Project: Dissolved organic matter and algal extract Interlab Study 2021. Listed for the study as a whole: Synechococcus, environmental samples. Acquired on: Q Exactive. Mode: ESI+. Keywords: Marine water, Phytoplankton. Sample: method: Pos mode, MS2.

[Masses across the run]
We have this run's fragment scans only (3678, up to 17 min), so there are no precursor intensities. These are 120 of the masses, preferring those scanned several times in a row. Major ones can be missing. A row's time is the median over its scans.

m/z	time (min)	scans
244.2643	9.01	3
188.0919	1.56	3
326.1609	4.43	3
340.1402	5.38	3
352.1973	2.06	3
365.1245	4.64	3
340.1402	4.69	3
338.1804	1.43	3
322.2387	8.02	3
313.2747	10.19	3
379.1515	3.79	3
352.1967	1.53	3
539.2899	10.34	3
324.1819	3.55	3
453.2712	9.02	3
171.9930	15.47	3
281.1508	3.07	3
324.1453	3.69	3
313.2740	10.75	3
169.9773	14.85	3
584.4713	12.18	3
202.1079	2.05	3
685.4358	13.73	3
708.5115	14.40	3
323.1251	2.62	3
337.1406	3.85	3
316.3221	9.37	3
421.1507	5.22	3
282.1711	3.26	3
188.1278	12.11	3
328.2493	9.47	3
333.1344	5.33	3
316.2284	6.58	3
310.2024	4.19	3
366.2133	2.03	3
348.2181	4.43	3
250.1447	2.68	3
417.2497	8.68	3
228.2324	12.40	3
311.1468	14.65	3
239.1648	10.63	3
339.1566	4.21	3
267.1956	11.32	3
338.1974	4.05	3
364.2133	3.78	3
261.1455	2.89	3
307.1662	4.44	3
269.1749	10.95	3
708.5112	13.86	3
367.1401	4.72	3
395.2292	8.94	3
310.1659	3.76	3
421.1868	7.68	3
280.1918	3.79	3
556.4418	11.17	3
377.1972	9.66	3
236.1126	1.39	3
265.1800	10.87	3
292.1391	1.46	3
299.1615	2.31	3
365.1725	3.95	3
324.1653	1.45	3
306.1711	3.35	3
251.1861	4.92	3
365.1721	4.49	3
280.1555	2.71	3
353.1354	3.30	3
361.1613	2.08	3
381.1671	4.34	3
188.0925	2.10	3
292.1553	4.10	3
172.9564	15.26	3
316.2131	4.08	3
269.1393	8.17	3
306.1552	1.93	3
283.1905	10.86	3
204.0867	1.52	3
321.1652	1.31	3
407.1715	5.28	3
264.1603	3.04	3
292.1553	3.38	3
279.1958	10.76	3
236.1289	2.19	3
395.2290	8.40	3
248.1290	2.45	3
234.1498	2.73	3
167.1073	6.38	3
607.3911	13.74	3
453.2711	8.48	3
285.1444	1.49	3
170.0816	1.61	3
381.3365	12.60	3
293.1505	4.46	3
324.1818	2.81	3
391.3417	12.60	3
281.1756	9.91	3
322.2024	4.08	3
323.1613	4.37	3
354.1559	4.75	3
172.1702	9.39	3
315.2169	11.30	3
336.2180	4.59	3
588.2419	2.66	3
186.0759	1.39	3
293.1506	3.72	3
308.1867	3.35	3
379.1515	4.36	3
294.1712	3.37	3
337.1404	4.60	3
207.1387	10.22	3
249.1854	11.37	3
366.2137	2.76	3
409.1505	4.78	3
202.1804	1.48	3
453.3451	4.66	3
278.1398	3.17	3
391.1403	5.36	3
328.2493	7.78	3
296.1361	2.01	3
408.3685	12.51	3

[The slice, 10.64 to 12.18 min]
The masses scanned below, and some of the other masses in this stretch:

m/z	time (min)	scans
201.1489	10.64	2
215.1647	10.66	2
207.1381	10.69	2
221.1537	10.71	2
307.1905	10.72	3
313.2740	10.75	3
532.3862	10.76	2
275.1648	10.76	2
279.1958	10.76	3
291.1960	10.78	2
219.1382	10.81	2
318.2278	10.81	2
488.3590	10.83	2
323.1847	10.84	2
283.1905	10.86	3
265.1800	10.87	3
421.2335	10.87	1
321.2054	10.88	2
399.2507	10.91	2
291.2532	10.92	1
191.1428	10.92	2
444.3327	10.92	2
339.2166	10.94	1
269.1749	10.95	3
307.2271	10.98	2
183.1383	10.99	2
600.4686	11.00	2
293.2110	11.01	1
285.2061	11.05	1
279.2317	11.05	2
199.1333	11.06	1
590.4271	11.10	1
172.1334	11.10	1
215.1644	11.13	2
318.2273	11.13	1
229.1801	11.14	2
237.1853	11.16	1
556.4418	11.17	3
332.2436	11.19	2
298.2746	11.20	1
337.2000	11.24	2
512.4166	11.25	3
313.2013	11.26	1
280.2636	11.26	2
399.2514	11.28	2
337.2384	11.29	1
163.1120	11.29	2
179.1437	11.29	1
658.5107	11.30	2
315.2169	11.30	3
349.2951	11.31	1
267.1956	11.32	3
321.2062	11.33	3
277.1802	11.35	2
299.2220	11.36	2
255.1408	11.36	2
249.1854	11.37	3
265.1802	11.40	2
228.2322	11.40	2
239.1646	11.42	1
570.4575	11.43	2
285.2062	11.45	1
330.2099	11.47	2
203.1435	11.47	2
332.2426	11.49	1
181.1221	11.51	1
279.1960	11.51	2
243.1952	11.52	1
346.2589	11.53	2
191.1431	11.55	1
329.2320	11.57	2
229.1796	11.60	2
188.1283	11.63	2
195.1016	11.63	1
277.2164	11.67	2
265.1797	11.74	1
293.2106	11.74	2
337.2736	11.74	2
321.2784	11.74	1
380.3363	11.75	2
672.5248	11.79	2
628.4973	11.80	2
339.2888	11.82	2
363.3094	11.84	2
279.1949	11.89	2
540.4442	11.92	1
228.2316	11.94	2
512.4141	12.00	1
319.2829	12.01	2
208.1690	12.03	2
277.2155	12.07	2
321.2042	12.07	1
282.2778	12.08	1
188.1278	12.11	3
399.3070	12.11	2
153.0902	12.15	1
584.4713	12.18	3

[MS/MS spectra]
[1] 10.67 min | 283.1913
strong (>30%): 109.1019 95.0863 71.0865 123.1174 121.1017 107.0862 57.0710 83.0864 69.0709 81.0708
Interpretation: Ion formula C16H27O4+; adduct and structure open. (p = 0.99).
Fragment ions:
123.1174: C9H15+
109.1019: C8H13+
107.0862: C8H11+
95.0863: C7H11+
83.0864: C6H11+
81.0708: C6H9+
71.0865: C5H11+
69.0709: C5H9+
57.0710: C4H9+

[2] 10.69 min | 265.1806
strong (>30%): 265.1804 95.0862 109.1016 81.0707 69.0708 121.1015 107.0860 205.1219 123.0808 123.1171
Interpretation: Level 3: related to the [M+H-H2O]+ ion of 2-Methyl-6-methylidene-9-propan-2-yl-11-oxatricyclo[6.2.1.01,5]undecan-8-ol, C=C1CC2(O)OC3(CC2C(C)C)C(C)CCC13, with +CH2O2 (+46.0055 Da). That gives C16H25O3+. The formula is firmer than the structure.
Fragment ions:
265.1804: precursor
205.1219: C13H17O2+
123.1171: C9H15+
109.1016: C8H13+
107.0860: C8H11+
95.0862: C7H11+
81.0707: C6H9+
69.0708: C5H9+

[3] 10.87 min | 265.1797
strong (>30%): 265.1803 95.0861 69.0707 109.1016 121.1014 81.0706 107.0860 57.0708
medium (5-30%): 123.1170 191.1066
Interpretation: Level 3: related to the [M+H-H2O]+ ion of 2-Methyl-6-methylidene-9-propan-2-yl-11-oxatricyclo[6.2.1.01,5]undecan-8-ol, C=C1CC2(O)OC3(CC2C(C)C)C(C)CCC13, with +CH2O2 (+46.0055 Da). That gives C16H25O3+. The formula is firmer than the structure.
Fragment ions:
265.1803: precursor
191.1066: C12H15O2+
123.1170: C9H15+
109.1016: C8H13+
107.0860: C8H11+
95.0861: C7H11+
81.0706: C6H9+
69.0707: C5H9+
57.0708: C4H9+

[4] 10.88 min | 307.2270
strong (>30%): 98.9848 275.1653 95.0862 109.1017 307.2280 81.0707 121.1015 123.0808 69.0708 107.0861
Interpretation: Ion formula C19H31O3+; adduct and structure open. (p = 1.00).
Fragment ions:
307.2280: precursor
109.1017: C8H13+
107.0861: C8H11+
95.0862: C7H11+
81.0707: C6H9+
69.0708: C5H9+

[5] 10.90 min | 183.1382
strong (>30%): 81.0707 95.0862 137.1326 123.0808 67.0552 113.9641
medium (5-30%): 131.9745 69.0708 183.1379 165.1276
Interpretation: Ion C11H19O2+, likely [M+H]+ of C11H18O2; structure open. (p = 0.82).
Fragment ions:
183.1379: precursor
165.1276: C11H17O+
137.1326: C10H17+
95.0862: C7H11+
81.0707: C6H9+
69.0708: C5H9+
67.0552: C5H7+

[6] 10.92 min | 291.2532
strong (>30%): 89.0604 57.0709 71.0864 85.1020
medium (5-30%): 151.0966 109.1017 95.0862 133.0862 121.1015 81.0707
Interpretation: Ion C16H35O4+, likely [M+H]+ of C16H34O4; structure open. (p = 0.97). Likely class: Organooxygen compounds.
Possible structures for C16H34O4 [M+H]+ (probability):
2-[2-(2-decoxyethoxy)ethoxy]ethanol, CCCCCCCCCCOCCOCCOCCO (0.43)
something else (0.57)
Fragment ions:
151.0966: C6H15O4+
109.1017: C8H13+
95.0862: C7H11+
85.1020: C6H13+
81.0707: C6H9+
71.0864: C5H11+
57.0709: C4H9+

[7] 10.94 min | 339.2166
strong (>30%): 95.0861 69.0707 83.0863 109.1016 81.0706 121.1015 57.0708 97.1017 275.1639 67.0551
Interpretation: Ion formula C19H31O5+; adduct and structure open. (p = 0.99).
Fragment ions:
275.1639: C17H23O3+
109.1016: C8H13+
97.1017: C7H13+
95.0861: C7H11+
83.0863: C6H11+
81.0706: C6H9+
69.0707: C5H9+
67.0551: C5H7+
57.0708: C4H9+

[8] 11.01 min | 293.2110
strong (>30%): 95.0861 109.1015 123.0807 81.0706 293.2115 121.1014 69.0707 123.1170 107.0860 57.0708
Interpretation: Ion formula probably C18H29O3+. (p = 0.80).
Fragment ions:
293.2115: precursor
123.1170: C9H15+
109.1015: C8H13+
107.0860: C8H11+
95.0861: C7H11+
81.0706: C6H9+
69.0707: C5H9+
57.0708: C4H9+

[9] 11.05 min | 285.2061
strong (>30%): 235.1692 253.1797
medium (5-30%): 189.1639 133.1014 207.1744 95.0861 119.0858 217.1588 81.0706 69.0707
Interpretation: Ion C16H29O4+, likely [M+H]+ of C16H28O4; structure open. (p = 0.84).
Fragment ions:
253.1797: C15H25O3+
235.1692: C15H23O2+
217.1588: C15H21O+
207.1744: C14H23O+
189.1639: C14H21+
119.0858: C9H11+
95.0861: C7H11+
81.0706: C6H9+
69.0707: C5H9+

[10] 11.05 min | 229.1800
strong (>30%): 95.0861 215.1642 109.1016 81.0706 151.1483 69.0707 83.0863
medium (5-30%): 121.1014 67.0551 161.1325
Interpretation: Ion C13H25O3+, likely [M+H]+ of C13H24O3; structure open. (p = 0.92).
Fragment ions:
215.1642: C12H23O3+
161.1325: C12H17+
151.1483: C11H19+
109.1016: C8H13+
95.0861: C7H11+
83.0863: C6H11+
81.0706: C6H9+
69.0707: C5H9+
67.0551: C5H7+

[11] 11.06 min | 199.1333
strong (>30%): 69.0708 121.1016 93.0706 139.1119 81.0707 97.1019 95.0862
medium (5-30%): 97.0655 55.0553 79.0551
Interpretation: Ion formula C11H19O3+; adduct and structure open. (p = 1.00).
Fragment ions:
139.1119: C9H15O+
97.1019: C7H13+
97.0655: C6H9O+
95.0862: C7H11+
93.0706: C7H9+
81.0707: C6H9+
79.0551: C6H7+
69.0708: C5H9+
55.0553: C4H7+

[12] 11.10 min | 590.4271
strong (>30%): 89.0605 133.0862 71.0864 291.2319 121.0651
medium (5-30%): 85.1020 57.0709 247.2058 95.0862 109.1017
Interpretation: Tentatively CCCCCCCCCc1ccc(OCCOCCOCCOCCOCCOCCOCCOCCO)cc1 or a related isomer (C31H56O9, [M+NH4]+). (p = 0.52). Likely class: Phenol ethers.
Possible structures for C31H56O9 [M+NH4]+ (probability):
CCCCCCCCCc1ccc(OCCOCCOCCOCCOCCOCCOCCOCCO)cc1 (0.42)
CCCCCCC(C)(C)c1ccc(OCCOCCOCCOCCOCCOCCOCCOCCO)cc1 (0.07)
CCC(C)CCC(CC)c1ccc(OCCOCCOCCOCCOCCOCCOCCOCCO)cc1 (0.03)
something else (0.48)
Fragment ions:
291.2319: C19H31O2+
247.2058: C17H27O+
121.0651: C8H9O+
109.1017: C8H13+
95.0862: C7H11+
85.1020: C6H13+
71.0864: C5H11+
57.0709: C4H9+

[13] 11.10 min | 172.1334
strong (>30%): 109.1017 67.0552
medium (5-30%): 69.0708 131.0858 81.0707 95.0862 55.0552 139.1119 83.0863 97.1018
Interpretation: Ion formula C9H18NO2+; adduct and structure open. (p = 1.00).
Fragment ions:
109.1017: C8H13+
97.1018: C7H13+
95.0862: C7H11+
83.0863: C6H11+
81.0707: C6H9+
69.0708: C5H9+
67.0552: C5H7+
55.0552: C4H7+

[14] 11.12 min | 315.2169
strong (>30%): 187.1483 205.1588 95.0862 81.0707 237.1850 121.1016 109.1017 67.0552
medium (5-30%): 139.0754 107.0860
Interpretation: Ion C17H31O5+, likely [M+H]+ of C17H30O5; structure open. (p = 0.98).
Fragment ions:
237.1850: C15H25O2+
205.1588: C14H21O+
187.1483: C14H19+
139.0754: C8H11O2+
109.1017: C8H13+
107.0860: C8H11+
95.0862: C7H11+
81.0707: C6H9+
67.0552: C5H7+

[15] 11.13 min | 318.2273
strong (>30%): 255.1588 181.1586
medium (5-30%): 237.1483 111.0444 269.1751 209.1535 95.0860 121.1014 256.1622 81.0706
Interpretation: Ion C16H32NO5+, likely [M+NH4]+ of C16H28O5; structure open. (p = 0.96).
Fragment ions:
269.1751: C15H25O4+
255.1588: C14H23O4+
237.1483: C14H21O3+
209.1535: C13H21O2+
181.1586: C12H21O+
111.0444: C6H7O2+
95.0860: C7H11+
81.0706: C6H9+

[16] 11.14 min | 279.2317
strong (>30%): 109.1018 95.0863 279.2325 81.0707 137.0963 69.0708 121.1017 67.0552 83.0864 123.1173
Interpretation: Ion formula C18H31O2+; adduct and structure open. Possibly formed in the source. (p = 1.00).
Fragment ions:
279.2325: precursor
137.0963: C9H13O+
123.1173: C9H15+
109.1018: C8H13+
95.0863: C7H11+
83.0864: C6H11+
81.0707: C6H9+
69.0708: C5H9+
67.0552: C5H7+

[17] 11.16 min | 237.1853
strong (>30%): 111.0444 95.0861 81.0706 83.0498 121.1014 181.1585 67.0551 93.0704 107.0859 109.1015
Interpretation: Ion formula C15H25O2+; adduct and structure open. (p = 1.00).
Fragment ions:
181.1585: C12H21O+
111.0444: C6H7O2+
109.1015: C8H13+
107.0859: C8H11+
95.0861: C7H11+
93.0704: C7H9+
83.0498: C5H7O+
81.0706: C6H9+
67.0551: C5H7+

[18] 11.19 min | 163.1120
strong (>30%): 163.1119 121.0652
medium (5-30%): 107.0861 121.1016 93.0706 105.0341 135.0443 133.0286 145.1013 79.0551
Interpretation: Ion formula C11H15O+; adduct and structure open. (p = 1.00).
Fragment ions:
163.1119: precursor
145.1013: C11H13+
121.0652: C8H9O+
107.0861: C8H11+
105.0341: C7H5O+
93.0706: C7H9+
79.0551: C6H7+

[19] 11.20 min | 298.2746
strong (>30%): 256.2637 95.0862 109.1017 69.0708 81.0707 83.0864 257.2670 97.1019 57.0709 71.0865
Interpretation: Ion formula C18H36NO2+; adduct and structure open. (p = 0.93).
Fragment ions:
256.2637: C16H34NO+
109.1017: C8H13+
97.1019: C7H13+
95.0862: C7H11+
83.0864: C6H11+
81.0707: C6H9+
71.0865: C5H11+
69.0708: C5H9+
57.0709: C4H9+

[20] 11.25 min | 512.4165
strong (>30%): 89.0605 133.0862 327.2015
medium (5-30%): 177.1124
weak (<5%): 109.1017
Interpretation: Ion C26H58NO8+, likely [M+NH4]+ of C26H54O8; structure open. (p = 0.93). Likely class: Organooxygen compounds.
Fragment ions:
327.2015: C14H31O8+
177.1124: C8H17O4+
109.1017: C8H13+
89.0605: C4H9O2+

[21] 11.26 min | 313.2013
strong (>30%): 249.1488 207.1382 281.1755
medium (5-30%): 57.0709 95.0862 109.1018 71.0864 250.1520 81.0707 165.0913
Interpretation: Ion C17H29O5+, likely [M+H]+ of C17H28O5; structure open. (p = 0.99).
Fragment ions:
281.1755: C16H25O4+
249.1488: C15H21O3+
207.1382: C13H19O2+
165.0913: C10H13O2+
109.1018: C8H13+
95.0862: C7H11+
81.0707: C6H9+
71.0864: C5H11+
57.0709: C4H9+

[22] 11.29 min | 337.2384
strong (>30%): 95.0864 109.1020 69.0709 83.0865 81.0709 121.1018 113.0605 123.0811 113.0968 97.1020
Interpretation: Ion C20H33O4+, likely [M+H]+ of C20H32O4; structure open. (p = 0.84).
Fragment ions:
113.0968: C7H13O+
113.0605: C6H9O2+
109.1020: C8H13+
97.1020: C7H13+
95.0864: C7H11+
83.0865: C6H11+
81.0709: C6H9+
69.0709: C5H9+

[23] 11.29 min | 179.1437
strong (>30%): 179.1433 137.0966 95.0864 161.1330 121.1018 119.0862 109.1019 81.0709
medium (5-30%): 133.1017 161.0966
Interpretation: Ion formula C12H19O+; adduct and structure open. (p = 1.00).
Fragment ions:
179.1433: precursor
161.1330: C12H17+
137.0966: C9H13O+
119.0862: C9H11+
109.1019: C8H13+
95.0864: C7H11+
81.0709: C6H9+

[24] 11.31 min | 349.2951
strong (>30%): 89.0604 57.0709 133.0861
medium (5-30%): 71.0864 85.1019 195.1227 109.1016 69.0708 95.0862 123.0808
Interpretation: Ion C19H41O5+, likely [M+H]+ of C19H40O5; structure open. (p = 0.99). Likely class: Organooxygen compounds.
Possible structures for C19H40O5 [M+H]+ (probability):
2-[2-[2-(2-undecoxyethoxy)ethoxy]ethoxy]ethanol, CCCCCCCCCCCOCCOCCOCCOCCO (0.43)
something else (0.57)
Fragment ions:
195.1227: C8H19O5+
109.1016: C8H13+
95.0862: C7H11+
85.1019: C6H13+
71.0864: C5H11+
69.0708: C5H9+
57.0709: C4H9+

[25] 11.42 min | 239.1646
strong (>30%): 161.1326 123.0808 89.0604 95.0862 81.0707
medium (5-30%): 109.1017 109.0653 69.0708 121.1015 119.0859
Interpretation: Ion formula C14H23O3+; adduct and structure open. (p = 1.00).
Fragment ions:
161.1326: C12H17+
119.0859: C9H11+
109.1017: C8H13+
109.0653: C7H9O+
95.0862: C7H11+
81.0707: C6H9+
69.0708: C5H9+

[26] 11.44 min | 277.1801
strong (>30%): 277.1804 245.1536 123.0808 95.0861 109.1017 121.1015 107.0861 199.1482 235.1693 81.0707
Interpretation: Ion formula C17H25O3+; adduct and structure open. (p = 1.00).
Fragment ions:
277.1804: precursor
245.1536: C16H21O2+
235.1693: C15H23O2+
199.1482: C15H19+
109.1017: C8H13+
107.0861: C8H11+
95.0861: C7H11+
81.0707: C6H9+

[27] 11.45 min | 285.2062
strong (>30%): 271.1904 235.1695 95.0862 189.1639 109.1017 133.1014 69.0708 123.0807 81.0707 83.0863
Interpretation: Ion formula C16H29O4+; adduct and structure open. (p = 1.00).
Fragment ions:
271.1904: C15H27O4+
235.1695: C15H23O2+
189.1639: C14H21+
109.1017: C8H13+
95.0862: C7H11+
83.0863: C6H11+
81.0707: C6H9+
69.0708: C5H9+

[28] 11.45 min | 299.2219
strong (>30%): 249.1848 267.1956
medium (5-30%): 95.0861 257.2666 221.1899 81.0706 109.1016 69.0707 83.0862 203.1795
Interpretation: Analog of Isorangiformic acid (CCCCCCCCCCCCCCC(C(=O)O)C(CC(=O)O)C(=O)OC); mass difference -88.0524, -C4H8O2. Formula C17H30O4, [M+H]+. The formula is firmer than the structure.
Fragment ions:
267.1956: C16H27O3+
249.1848: C16H25O2+
221.1899: C15H25O+
203.1795: C15H23+
109.1016: C8H13+
95.0861: C7H11+
83.0862: C6H11+
81.0706: C6H9+
69.0707: C5H9+

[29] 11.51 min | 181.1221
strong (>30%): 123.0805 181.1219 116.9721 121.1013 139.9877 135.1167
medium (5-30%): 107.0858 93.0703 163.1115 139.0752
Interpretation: Ion C11H17O2+, likely [M+H]+ of C11H16O2; structure open. (p = 0.75).
Possible structures for C11H16O2 [M+H]+ (probability):
Dihydroactinidiolide, CC1(C)CCCC2(C)OC(=O)C=C12 (0.10)
something else (0.90)
Fragment ions:
181.1219: precursor
163.1115: C11H15O+
139.0752: C8H11O2+
135.1167: C10H15+
107.0858: C8H11+
93.0703: C7H9+

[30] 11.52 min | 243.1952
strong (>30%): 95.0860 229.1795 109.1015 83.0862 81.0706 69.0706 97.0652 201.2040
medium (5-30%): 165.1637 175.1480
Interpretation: Ion C14H27O3+, likely [M+H]+ of C14H26O3; structure open. (p = 0.94).
Possible structures for C14H26O3 [M+H]+ (probability):
methyl 11-oxotridecanoate, CCC(=O)CCCCCCCCCC(=O)OC (0.13)
something else (0.87)
Fragment ions:
229.1795: C13H25O3+
175.1480: C13H19+
165.1637: C12H21+
109.1015: C8H13+
97.0652: C6H9O+
95.0860: C7H11+
83.0862: C6H11+
81.0706: C6H9+
69.0706: C5H9+

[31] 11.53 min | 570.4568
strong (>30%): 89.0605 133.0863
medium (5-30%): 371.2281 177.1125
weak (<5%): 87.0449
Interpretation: Ion C29H64NO9+, likely [M+NH4]+ of C29H60O9; structure open. (p = 0.96). Likely class: Organooxygen compounds.
Possible structures for C29H60O9 [M+NH4]+ (probability):
CCCCCCCCCCCC(C)OCCOCCOCCOCCOCCOCCOCCOCCO (0.26)
CCCCCCCCCCCCCOCCOCCOCCOCCOCCOCCOCCOCCO (0.14)
CCCCCCCCCCC(CC)OCCOCCOCCOCCOCCOCCOCCOCCO (in silico) (0.04)
CCCCCCC(CCCCCC)OCCOCCOCCOCCOCCOCCOCCOCCO (in silico) (0.03)
something else (0.53)
Fragment ions:
371.2281: C16H35O9+
177.1125: C8H17O4+
89.0605: C4H9O2+
87.0449: C4H7O2+

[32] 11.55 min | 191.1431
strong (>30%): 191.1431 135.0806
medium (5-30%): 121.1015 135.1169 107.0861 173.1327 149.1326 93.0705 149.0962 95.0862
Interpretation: Ion formula C13H19O+; adduct and structure open. (p = 1.00).
Fragment ions:
191.1431: precursor
173.1327: C13H17+
149.1326: C11H17+
149.0962: C10H13O+
135.1169: C10H15+
135.0806: C9H11O+
107.0861: C8H11+
95.0862: C7H11+
93.0705: C7H9+

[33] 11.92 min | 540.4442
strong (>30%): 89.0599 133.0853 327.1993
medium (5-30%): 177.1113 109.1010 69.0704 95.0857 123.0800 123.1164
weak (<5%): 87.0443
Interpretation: Fragments with one fitting formula: 109.1010 C8H13+, 95.0857 C7H11+, 89.0599 C4H9O2+, 69.0704 C5H9+. Often a marker: 89.0599 (polyethylene glycol unit); isomers are possible.

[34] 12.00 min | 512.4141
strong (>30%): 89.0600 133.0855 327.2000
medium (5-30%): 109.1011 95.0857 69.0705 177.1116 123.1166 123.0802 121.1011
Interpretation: Ion C26H58NO8+, likely [M+NH4]+ of C26H54O8; structure open. A better scan would help confirm this. (p = 0.81).
Possible structures for C26H54O8 [M+NH4]+ (probability):
Dodecylheptaglycol, CCCCCCCCCCCCOCCOCCOCCOCCOCCOCCOCCO (0.25)
CCCCCCCC(CCCC)OCCOCCOCCOCCOCCOCCOCCO (0.04)
something else (0.71)
Fragment ions:
123.1166: C9H15+
109.1011: C8H13+
95.0857: C7H11+
89.0600: C4H9O2+
69.0705: C5H9+

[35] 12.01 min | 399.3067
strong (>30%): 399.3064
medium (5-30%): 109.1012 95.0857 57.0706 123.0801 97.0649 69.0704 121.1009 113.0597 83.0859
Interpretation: Fragments with one fitting formula: 109.1012 C8H13+, 95.0857 C7H11+, 83.0859 C6H11+, 69.0704 C5H9+, 57.0706 C4H9+.

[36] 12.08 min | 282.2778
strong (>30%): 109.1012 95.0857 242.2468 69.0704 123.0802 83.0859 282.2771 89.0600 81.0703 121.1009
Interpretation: Fragments with one fitting formula: 109.1012 C8H13+, 95.0857 C7H11+, 83.0859 C6H11+, 81.0703 C6H9+, 69.0704 C5H9+.

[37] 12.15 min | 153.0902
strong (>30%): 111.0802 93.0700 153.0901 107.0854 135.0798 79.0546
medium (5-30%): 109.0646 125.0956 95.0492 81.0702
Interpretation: Losses from the precursor: H2O to 135.0798, C2H2O to 111.0802, CH2O2 to 107.0854, C2H4O2 to 93.0700. Fragments with one fitting formula: 107.0854 C8H11+, 93.0700 C7H9+, 81.0702 C6H9+, 79.0546 C6H7+.

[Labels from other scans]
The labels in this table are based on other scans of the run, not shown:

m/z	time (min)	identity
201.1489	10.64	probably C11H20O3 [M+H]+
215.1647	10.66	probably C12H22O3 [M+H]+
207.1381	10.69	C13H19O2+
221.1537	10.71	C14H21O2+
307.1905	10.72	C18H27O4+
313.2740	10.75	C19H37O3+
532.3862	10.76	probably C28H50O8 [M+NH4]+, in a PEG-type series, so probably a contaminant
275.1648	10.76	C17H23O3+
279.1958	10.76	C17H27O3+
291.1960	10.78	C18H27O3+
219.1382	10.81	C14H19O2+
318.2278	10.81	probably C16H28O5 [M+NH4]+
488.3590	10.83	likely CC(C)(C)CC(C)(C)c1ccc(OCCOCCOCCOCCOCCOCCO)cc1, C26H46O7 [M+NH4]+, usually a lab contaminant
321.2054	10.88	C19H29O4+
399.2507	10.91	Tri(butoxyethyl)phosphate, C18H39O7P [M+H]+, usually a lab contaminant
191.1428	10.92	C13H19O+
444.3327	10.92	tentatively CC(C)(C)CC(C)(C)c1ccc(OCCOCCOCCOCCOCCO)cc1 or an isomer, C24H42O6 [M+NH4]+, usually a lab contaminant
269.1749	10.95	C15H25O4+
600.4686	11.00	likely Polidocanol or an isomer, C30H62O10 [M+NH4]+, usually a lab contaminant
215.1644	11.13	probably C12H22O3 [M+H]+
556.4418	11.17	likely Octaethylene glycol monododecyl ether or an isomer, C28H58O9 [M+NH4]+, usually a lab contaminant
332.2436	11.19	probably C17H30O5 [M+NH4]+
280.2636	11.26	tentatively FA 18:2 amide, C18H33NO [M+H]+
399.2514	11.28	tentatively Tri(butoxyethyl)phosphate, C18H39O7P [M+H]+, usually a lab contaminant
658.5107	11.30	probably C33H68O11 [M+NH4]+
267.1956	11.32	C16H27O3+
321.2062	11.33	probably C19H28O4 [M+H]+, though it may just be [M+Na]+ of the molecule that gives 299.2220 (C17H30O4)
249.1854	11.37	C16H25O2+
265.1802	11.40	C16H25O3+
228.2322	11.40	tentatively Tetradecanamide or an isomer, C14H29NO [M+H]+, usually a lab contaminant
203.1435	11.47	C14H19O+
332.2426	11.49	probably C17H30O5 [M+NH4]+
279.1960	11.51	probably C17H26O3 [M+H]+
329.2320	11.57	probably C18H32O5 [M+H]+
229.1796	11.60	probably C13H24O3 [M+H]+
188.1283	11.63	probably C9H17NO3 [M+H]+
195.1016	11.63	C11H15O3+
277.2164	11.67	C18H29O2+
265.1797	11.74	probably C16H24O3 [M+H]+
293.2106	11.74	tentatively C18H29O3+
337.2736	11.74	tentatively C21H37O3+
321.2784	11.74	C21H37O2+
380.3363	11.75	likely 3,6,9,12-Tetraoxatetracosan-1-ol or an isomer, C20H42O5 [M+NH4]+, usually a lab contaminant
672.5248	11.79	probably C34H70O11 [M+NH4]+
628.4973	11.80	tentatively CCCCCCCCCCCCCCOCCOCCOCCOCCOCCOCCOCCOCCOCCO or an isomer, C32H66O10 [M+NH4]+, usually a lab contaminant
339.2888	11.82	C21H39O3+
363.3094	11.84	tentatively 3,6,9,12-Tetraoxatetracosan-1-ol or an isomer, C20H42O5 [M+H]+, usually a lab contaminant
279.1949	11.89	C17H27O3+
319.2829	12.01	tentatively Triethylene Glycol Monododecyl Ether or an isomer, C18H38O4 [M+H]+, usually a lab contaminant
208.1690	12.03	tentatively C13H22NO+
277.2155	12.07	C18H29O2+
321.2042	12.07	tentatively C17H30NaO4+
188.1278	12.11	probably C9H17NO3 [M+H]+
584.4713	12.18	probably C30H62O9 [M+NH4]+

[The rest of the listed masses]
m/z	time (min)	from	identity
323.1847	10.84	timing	probably [M+Na]+ of the molecule that gives 318.2278 (C16H28O5)
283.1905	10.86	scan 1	C16H27O4+
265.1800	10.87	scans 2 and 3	C16H25O3+
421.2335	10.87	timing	probably [M+Na]+ of the molecule that gives 399.2507 (Tri(butoxyethyl)phosphate), usually a lab contaminant
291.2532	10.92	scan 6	probably C16H34O4 [M+H]+
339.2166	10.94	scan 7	C19H31O5+
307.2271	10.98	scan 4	C19H31O3+
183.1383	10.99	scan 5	probably C11H18O2 [M+H]+
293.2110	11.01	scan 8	tentatively C18H29O3+
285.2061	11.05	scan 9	probably C16H28O4 [M+H]+
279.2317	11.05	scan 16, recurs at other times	C18H31O2+ (perhaps background, or a peak's tail)
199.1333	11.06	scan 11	C11H19O3+
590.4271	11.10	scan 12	tentatively CCCCCCCCCc1ccc(OCCOCCOCCOCCOCCOCCOCCOCCO)cc1 or an isomer, C31H56O9 [M+NH4]+, usually a lab contaminant
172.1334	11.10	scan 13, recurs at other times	C9H18NO2+ (perhaps background, or a peak's tail)
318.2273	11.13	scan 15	probably C16H28O5 [M+NH4]+
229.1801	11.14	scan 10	probably C13H24O3 [M+H]+
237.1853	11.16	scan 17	C15H25O2+
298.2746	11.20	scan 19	C18H36NO2+
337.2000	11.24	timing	probably [M+Na]+ of the molecule that gives 315.2169 (C17H30O5)
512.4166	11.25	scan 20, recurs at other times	probably C26H54O8 [M+NH4]+ (perhaps background, or a peak's tail)
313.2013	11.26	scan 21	probably C17H28O5 [M+H]+
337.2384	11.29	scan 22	probably C20H32O4 [M+H]+
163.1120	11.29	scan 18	C11H15O+
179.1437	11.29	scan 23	C12H19O+
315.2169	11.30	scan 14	probably C17H30O5 [M+H]+
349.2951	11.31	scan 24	probably C19H40O5 [M+H]+
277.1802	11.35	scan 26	C17H25O3+
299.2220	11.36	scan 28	probably C17H30O4 [M+H]+
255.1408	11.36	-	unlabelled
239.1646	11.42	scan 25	C14H23O3+
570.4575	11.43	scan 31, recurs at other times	probably C29H60O9 [M+NH4]+ (perhaps background, or a peak's tail)
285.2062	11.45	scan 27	C16H29O4+
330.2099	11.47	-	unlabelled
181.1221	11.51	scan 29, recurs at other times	probably C11H16O2 [M+H]+ (perhaps background, or a peak's tail)
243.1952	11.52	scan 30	probably C14H26O3 [M+H]+
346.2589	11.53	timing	probably [M+NH4]+ of the molecule that gives 329.2320 (C18H32O5)
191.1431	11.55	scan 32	C13H19O+
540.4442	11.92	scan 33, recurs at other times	unlabelled (perhaps background, or a peak's tail)
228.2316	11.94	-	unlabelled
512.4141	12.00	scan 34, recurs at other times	probably C26H54O8 [M+NH4]+ (perhaps background, or a peak's tail)
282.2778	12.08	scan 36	unlabelled
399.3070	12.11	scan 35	unlabelled
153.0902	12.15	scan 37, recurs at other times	unlabelled (perhaps background, or a peak's tail)

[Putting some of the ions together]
- At 10.81 min, 2 masses probably come from one molecule, C16H28O5: 318.2278 [M+NH4]+ and 323.1847 [M+Na]+.
- At 10.91 min, 2 masses probably come from one molecule, Tri(butoxyethyl)phosphate (C18H39O7P), usually a lab contaminant: 399.2507 [M+H]+ and 421.2335 [M+Na]+.
- At 11.30 min, 2 masses probably come from one molecule, C17H30O5: 315.2169 [M+H]+ and 337.2000 [M+Na]+.
- At 11.57 min, 2 masses probably come from one molecule, C18H32O5: 329.2320 [M+H]+ and 346.2589 [M+NH4]+.